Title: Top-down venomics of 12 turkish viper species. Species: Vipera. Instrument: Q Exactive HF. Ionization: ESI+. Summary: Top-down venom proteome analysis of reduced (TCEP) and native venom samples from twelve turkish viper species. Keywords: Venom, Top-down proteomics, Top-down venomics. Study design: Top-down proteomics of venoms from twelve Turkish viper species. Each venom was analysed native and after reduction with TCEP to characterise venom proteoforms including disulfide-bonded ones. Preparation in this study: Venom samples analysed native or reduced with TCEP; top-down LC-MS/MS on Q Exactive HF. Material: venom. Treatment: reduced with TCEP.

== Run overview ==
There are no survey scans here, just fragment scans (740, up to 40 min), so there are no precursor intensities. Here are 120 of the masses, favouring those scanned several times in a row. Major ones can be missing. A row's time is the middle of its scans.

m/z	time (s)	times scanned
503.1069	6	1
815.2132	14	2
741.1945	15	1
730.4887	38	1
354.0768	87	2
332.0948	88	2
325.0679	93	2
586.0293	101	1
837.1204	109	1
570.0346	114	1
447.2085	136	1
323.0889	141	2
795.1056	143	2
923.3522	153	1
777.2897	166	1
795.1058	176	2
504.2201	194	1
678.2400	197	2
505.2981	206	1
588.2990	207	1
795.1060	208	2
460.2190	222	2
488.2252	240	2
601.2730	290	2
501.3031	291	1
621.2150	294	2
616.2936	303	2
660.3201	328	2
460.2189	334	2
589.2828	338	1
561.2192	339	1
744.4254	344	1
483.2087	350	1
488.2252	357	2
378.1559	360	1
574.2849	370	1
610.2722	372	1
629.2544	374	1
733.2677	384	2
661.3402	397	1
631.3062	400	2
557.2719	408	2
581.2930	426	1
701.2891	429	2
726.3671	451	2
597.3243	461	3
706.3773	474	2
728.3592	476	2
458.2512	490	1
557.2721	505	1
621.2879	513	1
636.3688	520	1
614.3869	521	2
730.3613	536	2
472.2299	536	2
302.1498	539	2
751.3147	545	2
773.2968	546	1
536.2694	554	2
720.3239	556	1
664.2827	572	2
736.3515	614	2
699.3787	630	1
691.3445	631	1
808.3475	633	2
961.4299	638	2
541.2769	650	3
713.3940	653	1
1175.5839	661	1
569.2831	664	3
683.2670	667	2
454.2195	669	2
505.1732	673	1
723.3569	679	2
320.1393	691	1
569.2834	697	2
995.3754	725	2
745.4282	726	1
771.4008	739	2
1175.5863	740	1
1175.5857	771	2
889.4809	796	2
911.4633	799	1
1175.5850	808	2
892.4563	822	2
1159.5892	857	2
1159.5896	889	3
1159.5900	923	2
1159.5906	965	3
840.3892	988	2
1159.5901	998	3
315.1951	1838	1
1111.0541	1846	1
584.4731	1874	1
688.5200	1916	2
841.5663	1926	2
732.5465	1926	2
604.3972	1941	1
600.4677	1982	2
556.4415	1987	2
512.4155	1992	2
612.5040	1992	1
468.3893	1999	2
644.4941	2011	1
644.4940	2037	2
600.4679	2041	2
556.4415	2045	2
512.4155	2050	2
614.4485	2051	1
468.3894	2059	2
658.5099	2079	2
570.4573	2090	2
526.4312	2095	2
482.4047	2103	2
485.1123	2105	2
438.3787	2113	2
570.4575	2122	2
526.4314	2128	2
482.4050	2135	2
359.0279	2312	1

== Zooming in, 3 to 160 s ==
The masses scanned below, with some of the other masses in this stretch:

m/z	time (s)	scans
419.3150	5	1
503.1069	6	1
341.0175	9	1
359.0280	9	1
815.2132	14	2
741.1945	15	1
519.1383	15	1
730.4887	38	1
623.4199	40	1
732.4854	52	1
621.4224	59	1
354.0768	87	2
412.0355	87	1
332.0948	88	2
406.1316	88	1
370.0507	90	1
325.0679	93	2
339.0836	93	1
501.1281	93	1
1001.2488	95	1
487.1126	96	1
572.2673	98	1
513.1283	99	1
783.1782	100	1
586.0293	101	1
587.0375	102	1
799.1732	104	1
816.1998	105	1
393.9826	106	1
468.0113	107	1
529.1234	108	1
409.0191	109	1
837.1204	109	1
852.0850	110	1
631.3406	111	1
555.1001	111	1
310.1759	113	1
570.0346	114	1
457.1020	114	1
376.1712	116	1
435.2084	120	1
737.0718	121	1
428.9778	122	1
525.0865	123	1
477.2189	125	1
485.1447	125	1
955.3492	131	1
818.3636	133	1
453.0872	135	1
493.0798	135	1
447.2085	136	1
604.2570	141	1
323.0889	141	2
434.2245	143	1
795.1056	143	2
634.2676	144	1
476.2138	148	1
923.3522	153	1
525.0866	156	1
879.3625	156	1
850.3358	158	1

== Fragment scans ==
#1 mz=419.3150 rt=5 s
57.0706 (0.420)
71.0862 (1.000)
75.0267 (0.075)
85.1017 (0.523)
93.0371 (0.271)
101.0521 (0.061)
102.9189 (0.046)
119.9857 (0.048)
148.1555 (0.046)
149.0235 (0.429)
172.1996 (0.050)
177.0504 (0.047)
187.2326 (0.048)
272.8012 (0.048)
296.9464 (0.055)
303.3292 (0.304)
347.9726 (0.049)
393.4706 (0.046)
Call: Peaks explained: 149.0235 C8H5O3+, 85.1017 C6H13+, 71.0862 C5H11+, 57.0706 C4H9+. C26H43O4+; most likely C26H42O4 as [M+H]+. No structure assigned. (p = 0.94).
Candidates for C26H42O4 [M+H]+, with the chance of each:
Diisononyl phthalate, CC(C)CCCCCCOC(=O)c1ccccc1C(=O)OCCCCCCC(C)C: 25%
Maxacalcitol, C=C1C(=CC=C2CCCC3(C)C2CCC3C(C)OCCC(C)(C)O)CC(O)CC1O: 18%
Bis(3,5,5-trimethylhexyl) phthalate, CC(CCOC(=O)c1ccccc1C(=O)OCCC(C)CC(C)(C)C)CC(C)(C)C: 7%
CC(C)CCCCCCCOC(=O)c1ccccc1C(=O)OCCCCCC(C)C: 5%
bis(3,3,5-trimethylhexyl) benzene-1,2-dicarboxylate, CC(C)CC(C)(C)CCOC(=O)c1ccccc1C(=O)OCCC(C)(C)CC(C)C: 3%
something else: 42%

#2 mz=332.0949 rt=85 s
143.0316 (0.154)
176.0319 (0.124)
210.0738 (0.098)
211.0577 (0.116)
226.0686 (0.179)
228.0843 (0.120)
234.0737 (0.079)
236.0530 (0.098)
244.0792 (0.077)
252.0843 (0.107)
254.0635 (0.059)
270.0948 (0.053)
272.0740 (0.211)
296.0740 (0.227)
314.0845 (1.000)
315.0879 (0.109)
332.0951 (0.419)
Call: Peaks explained: 272.0740 C9H15NNaO7+, 228.0843 C8H15NNaO5+, 226.0686 C8H13NNaO5+, 143.0316 C4H8NaO4+. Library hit: N-acetylneuraminate; C11H19NO9; [M+Na]+; CC(O)=NC1C(O)CC(O)(C(=O)O)OC1C(O)C(O)CO.

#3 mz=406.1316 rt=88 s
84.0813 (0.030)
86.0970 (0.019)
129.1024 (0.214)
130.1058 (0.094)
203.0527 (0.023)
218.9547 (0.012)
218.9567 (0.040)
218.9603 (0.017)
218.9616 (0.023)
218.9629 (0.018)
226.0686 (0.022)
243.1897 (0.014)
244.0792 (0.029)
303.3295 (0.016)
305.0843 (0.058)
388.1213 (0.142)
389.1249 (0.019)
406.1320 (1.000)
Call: Mass differences fit C6H10O5 to 244.0792, C6H12O6 to 226.0686, C8H13NO5 to 203.0527. Fragments: 305.0843 C10H18NaO9+, 244.0792 C8H15NNaO6+, 226.0686 C8H13NNaO5+, 203.0527 C6H12NaO6+, 86.0970 C5H12N+, 84.0813 C5H10N+. Ion formula C14H25NNaO11+; adduct and structure open.

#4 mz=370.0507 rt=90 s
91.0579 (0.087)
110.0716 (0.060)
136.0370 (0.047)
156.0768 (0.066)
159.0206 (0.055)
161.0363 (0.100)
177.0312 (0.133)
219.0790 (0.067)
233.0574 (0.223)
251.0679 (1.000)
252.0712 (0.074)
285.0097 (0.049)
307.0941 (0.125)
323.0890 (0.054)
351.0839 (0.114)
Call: Ion formula C11H18KNNaO9+; adduct and structure open. Another ion of the same compound would help confirm this.

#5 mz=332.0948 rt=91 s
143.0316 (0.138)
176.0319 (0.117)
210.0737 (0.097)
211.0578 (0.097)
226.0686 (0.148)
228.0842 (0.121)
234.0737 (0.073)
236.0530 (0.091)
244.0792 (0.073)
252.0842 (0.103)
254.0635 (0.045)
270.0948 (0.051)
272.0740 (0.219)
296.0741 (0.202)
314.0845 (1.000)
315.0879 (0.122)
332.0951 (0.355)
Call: Fragment formulas: 272.0740 C9H15NNaO7+, 226.0686 C8H13NNaO5+, 143.0316 C4H8NaO4+. Neutral formula C11H19NO9 ([M+Na]+); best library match N-acetylneuraminate, SMILES OC1(C(=O)O)CC(O)C(N=C(C)O)C(C(O)C(O)CO)O1.

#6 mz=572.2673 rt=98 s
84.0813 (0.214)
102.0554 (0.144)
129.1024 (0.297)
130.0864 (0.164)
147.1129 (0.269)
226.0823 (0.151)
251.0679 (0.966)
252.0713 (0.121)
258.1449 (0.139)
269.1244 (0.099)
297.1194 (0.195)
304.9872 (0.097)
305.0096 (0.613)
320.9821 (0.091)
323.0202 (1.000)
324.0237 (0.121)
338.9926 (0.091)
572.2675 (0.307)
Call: Fragments with one fitting formula: 147.1129 C6H15N2O2+, 130.0864 C6H12NO2+, 102.0554 C4H8NO2+, 84.0813 C5H10N+. Formula: undetermined. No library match.

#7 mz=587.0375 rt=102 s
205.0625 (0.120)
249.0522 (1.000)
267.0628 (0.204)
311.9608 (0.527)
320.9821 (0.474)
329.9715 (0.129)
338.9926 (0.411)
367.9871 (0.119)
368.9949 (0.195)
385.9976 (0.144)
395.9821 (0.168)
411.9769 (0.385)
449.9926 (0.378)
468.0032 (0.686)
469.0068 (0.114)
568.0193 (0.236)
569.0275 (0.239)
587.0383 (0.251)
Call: Formula C18H9F3N8O12 ([M+H]+), rings plus double bonds: 17. No structure assigned.

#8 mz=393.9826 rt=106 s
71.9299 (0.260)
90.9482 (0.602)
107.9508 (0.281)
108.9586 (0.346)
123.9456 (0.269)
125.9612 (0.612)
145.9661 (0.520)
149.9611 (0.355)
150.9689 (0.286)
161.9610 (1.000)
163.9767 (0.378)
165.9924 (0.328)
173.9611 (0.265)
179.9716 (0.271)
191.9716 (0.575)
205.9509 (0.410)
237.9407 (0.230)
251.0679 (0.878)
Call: Likely inorganic or metal-containing ion. (p = 0.80)

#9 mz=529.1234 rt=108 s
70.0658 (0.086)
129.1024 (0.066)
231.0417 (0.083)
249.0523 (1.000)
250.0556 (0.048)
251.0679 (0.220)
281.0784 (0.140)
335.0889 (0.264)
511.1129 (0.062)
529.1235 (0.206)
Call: Assigned product ions: 511.1129 C21H16FN8O7+, 70.0658 C4H8N+. Precursor ion composition C21H18FN8O8+; no structure assigned.

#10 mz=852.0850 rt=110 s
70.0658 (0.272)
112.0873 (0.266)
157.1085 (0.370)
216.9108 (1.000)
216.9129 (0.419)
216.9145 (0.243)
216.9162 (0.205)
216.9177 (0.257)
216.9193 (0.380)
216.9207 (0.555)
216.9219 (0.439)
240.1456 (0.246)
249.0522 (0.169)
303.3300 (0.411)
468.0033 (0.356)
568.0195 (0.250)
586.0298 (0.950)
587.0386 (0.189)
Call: Fragments with one fitting formula: 157.1085 C6H13N4O+, 112.0873 C5H10N3+, 70.0658 C4H8N+. Formula: undetermined. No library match.

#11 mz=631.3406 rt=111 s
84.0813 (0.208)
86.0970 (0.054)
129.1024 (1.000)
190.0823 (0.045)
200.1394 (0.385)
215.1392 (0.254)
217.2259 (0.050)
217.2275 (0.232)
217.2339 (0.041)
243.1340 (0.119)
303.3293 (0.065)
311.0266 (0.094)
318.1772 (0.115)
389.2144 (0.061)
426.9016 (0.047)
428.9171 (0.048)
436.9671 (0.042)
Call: Fragments with one fitting formula: 86.0970 C5H12N+, 84.0813 C5H10N+. Formula: undetermined. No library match.

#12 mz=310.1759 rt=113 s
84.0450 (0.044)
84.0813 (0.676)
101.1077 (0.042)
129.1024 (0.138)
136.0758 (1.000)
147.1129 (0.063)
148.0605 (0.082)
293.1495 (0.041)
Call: [M+H]+ of C15H23N3O4; a weak lead is H-Lys-Tyr-OH, NCCCCC(N)C(=O)NC(Cc1ccc(O)cc1)C(=O)O or something close to it. (p = 0.52).
Candidates for C15H23N3O4 [M+H]+, with the chance of each:
H-Lys-Tyr-OH, NCCCCC(N)C(=O)NC(Cc1ccc(O)cc1)C(=O)O: 39%
tyrosyllysine, NCCCCC(NC(=O)C(N)Cc1ccc(O)cc1)C(=O)O: 16%
something else: 45%

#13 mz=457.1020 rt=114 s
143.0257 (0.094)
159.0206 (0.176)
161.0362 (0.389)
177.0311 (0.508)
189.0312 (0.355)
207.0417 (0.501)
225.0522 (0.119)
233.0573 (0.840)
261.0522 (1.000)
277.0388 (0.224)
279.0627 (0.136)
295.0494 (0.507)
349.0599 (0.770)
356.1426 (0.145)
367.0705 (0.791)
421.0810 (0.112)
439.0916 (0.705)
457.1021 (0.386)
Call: Fragments: 439.0916 C18H12FN8O5+, 177.0311 C5H6FN2O4+, 161.0362 C5H6FN2O3+. Level 4: C18H14FN8O6+.

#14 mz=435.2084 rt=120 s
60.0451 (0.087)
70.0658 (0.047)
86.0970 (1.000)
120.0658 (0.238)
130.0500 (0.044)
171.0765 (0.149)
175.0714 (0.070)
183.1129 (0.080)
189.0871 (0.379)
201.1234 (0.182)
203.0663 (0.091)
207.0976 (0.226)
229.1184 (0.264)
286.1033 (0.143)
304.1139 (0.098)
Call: Fragment formulas: 229.1184 C10H17N2O4+, 189.0871 C7H13N2O4+, 86.0970 C5H12N+. C17H31N4O9+; most likely C17H30N4O9 as [M+H]+. No structure assigned. (p = 0.74).
Candidates for C17H30N4O9 [M+H]+, with the chance of each:
Asp-Leu-Thr-Ser, CC(C)CC(NC(=O)C(N)CC(=O)O)C(=O)NC(C(=O)NC(CO)C(=O)O)C(C)O: 12%
CCC(C)C(N)C(=O)NC(CC(=O)O)C(=O)NC(CO)C(=O)NC(C(=O)O)C(C)O (in silico): 3%
CC(C)CC(N)C(=O)NC(CC(=O)O)C(=O)NC(CO)C(=O)NC(C(=O)O)C(C)O (in silico): 3%
something else: 82%

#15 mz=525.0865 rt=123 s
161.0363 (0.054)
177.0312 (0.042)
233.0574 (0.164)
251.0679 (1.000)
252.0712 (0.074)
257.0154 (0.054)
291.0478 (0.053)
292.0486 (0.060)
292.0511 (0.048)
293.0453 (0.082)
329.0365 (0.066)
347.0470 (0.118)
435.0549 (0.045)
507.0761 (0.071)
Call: Candidate ion formulas, none certain: C26H23O8P2+ 0.27. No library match.

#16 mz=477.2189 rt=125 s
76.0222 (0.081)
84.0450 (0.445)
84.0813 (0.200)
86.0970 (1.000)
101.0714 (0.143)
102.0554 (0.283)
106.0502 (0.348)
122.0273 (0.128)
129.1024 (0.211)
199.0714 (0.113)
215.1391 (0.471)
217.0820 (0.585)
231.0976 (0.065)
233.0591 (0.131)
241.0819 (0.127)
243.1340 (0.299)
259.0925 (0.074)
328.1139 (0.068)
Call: Peaks explained: 217.0820 C8H13N2O5+, 215.1391 C10H19N2O3+, 86.0970 C5H12N+. Ion formula probably C19H33N4O10+. (p = 0.60)

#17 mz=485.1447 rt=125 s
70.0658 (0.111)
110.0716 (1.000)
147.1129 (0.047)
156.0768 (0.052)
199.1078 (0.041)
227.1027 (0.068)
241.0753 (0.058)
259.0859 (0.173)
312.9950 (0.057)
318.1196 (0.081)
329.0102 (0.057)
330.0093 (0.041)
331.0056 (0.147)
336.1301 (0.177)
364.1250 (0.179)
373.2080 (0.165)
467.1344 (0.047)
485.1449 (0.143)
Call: Fragments: 318.1196 C13H20NO8+, 110.0716 C5H8N3+, 70.0658 C4H8N+. C18H25N6O8S+; most likely C18H24N6O8S as [M+H]+. No structure assigned. (p = 0.93) Likely class: Polypeptides.

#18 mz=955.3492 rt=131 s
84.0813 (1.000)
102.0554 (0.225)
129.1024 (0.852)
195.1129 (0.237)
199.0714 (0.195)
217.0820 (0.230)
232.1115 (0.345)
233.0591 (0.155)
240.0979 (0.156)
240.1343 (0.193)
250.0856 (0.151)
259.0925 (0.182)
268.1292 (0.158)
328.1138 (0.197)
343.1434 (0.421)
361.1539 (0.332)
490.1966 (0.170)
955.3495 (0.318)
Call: Fragments with one fitting formula: 102.0554 C4H8NO2+, 84.0813 C5H10N+. Formula: undetermined. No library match.

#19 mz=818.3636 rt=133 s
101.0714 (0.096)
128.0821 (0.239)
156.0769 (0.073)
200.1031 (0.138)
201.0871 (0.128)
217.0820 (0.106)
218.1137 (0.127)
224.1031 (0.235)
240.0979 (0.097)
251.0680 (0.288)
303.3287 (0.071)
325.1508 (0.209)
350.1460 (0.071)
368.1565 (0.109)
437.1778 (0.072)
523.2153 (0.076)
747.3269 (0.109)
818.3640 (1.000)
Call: Fragments with one fitting formula: 156.0769 C6H10N3O2+, 128.0821 C5H10N3O+, 101.0714 C4H9N2O+. Formula: undetermined. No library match.

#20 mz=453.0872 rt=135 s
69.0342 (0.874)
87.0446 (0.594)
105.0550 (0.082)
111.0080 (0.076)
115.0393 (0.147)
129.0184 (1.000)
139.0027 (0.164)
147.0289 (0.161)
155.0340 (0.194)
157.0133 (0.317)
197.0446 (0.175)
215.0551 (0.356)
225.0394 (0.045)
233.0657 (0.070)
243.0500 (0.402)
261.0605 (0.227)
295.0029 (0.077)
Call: C16H21O15+; most likely C16H20O15 as [M+H]+. No structure assigned. (p = 0.81)

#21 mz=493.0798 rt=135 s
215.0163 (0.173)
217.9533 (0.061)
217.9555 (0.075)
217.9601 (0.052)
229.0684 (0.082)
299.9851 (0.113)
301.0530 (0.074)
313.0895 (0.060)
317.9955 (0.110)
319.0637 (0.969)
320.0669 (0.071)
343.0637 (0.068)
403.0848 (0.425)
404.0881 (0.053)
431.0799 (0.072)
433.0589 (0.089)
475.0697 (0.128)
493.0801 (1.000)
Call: C16H22NaO16+; most likely C16H22O16 as [M+Na]+. No structure assigned. (p = 0.97). Likely class: Carboxylic acids and derivatives.
Candidates for C16H22O16 [M+Na]+, with the chance of each:
O=C(O)CC(O)(CC(=O)OCC(O)C(O)COC(=O)CC(O)(CC(=O)O)C(=O)O)C(=O)O (in silico): 18%
O=C(O)CC(O)(CC(=O)OCC(O)C(CO)OC(=O)CC(O)(CC(=O)O)C(=O)O)C(=O)O (in silico): 3%
something else: 79%

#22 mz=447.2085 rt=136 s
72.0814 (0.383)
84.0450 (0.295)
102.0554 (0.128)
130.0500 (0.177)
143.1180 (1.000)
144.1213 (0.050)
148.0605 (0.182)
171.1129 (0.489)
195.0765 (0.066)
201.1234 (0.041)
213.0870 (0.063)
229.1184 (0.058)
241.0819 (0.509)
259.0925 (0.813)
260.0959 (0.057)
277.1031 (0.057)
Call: Assigned product ions: 259.0925 C10H15N2O6+, 241.0819 C10H13N2O5+, 171.1129 C8H15N2O2+, 143.1180 C7H15N2O+, 84.0450 C4H6NO+, 72.0814 C4H10N+. C18H31N4O9+; most likely C18H30N4O9 as [M+H]+. No structure assigned. (p = 0.98).
Candidates for C18H30N4O9 [M+H]+, with the chance of each:
CCC(C)C(NC(=O)CN)C(=O)NC(CCC(=O)O)C(=O)NC(CCC(=O)O)C(=O)O (in silico): 9%
CC(C)CC(NC(=O)CN)C(=O)NC(CCC(=O)O)C(=O)NC(CCC(=O)O)C(=O)O (in silico): 4%
something else: 87%

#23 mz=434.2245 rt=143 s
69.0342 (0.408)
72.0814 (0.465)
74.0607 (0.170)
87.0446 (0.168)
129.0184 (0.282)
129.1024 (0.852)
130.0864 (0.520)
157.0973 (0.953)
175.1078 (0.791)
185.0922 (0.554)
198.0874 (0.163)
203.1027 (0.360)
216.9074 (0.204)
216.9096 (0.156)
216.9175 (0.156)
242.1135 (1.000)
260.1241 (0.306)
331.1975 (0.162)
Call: Fragments with one fitting formula: 157.0973 C7H13N2O2+, 130.0864 C6H12NO2+, 129.0184 C5H5O4+, 72.0814 C4H10N+, 69.0342 C4H5O+. Candidate ion formulas, none certain: C17H32N5O8+ 0.15. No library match.

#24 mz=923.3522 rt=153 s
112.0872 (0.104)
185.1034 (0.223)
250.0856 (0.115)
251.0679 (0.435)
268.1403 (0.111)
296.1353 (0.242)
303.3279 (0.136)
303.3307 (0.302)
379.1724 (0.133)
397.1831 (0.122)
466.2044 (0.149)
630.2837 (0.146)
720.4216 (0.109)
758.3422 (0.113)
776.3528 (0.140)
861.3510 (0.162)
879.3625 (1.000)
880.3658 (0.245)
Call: Fragments with one fitting formula: 112.0872 C5H10N3+. Formula: undetermined. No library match.

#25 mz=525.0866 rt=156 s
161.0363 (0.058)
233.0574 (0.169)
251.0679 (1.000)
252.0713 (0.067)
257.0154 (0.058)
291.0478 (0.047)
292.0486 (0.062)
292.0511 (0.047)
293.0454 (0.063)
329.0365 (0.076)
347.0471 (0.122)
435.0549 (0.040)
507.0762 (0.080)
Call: Candidate ion formulas, none certain: C26H23O8P2+ 0.18. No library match.

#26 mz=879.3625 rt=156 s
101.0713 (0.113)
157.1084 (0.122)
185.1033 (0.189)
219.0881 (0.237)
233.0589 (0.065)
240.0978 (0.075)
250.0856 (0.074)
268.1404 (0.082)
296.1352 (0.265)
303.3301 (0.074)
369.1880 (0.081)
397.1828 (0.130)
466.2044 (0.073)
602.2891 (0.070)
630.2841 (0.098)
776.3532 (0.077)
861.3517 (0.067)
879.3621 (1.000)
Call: Fragments with one fitting formula: 157.1084 C6H13N4O+, 101.0713 C4H9N2O+. Formula: undetermined. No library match.

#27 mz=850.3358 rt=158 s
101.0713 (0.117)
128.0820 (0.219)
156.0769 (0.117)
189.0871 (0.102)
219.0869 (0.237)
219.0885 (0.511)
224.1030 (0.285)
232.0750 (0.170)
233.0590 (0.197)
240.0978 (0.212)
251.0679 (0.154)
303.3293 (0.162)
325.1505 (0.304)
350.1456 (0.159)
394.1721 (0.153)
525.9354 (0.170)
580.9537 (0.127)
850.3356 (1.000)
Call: Fragments with one fitting formula: 156.0769 C6H10N3O2+, 128.0820 C5H10N3O+, 101.0713 C4H9N2O+. Formula: undetermined. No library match.

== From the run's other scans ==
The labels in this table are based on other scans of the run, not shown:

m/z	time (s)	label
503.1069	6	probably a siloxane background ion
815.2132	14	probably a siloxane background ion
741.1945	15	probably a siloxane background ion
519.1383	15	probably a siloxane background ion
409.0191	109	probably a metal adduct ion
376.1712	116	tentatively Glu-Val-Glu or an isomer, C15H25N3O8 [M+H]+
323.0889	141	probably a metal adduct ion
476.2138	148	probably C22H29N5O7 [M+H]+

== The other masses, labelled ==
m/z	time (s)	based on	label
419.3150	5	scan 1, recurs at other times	probably C26H42O4 [M+H]+ (perhaps background, or a peak's tail)
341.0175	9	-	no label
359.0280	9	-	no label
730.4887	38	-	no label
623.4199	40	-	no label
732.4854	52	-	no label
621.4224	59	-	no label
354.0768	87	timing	probably [M+2Na-H]+ of the molecule that gives 332.0948 (putatively N-acetylneuraminate)
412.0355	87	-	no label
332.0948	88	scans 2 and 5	putatively N-acetylneuraminate, C11H19NO9 [M+Na]+
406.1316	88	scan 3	probably C14H25NNaO11+
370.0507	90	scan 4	probably C11H18KNNaO9+
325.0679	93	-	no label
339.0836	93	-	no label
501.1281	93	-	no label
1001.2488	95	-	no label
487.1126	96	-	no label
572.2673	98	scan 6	no label
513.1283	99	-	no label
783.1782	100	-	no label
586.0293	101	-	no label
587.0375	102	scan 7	probably C18H9F3N8O12 [M+H]+
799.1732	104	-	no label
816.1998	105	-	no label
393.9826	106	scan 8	probably an inorganic or metal-containing ion
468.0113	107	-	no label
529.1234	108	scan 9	C21H18FN8O8+
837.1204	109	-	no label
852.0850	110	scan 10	no label
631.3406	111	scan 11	no label
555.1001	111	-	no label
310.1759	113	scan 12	tentatively H-Lys-Tyr-OH or an isomer, C15H23N3O4 [M+H]+
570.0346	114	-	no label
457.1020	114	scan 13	C18H14FN8O6+
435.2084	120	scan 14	probably C17H30N4O9 [M+H]+
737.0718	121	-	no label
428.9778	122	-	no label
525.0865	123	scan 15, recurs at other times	no label (perhaps background, or a peak's tail)
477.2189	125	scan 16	tentatively C19H33N4O10+
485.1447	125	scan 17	probably C18H24N6O8S [M+H]+
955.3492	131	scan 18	no label
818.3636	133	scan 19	no label
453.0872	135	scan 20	probably C16H20O15 [M+H]+
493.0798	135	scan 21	probably C16H22O16 [M+Na]+
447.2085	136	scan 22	probably C18H30N4O9 [M+H]+
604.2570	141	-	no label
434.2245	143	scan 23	no label
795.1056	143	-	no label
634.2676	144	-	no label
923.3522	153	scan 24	no label
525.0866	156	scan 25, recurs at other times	no label (perhaps background, or a peak's tail)
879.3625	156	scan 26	no label
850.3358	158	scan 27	no label

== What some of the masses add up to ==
- At 88 s, 2 masses probably come from one molecule, putatively N-acetylneuraminate (C11H19NO9): 332.0948 [M+Na]+ and 354.0768 [M+2Na-H]+.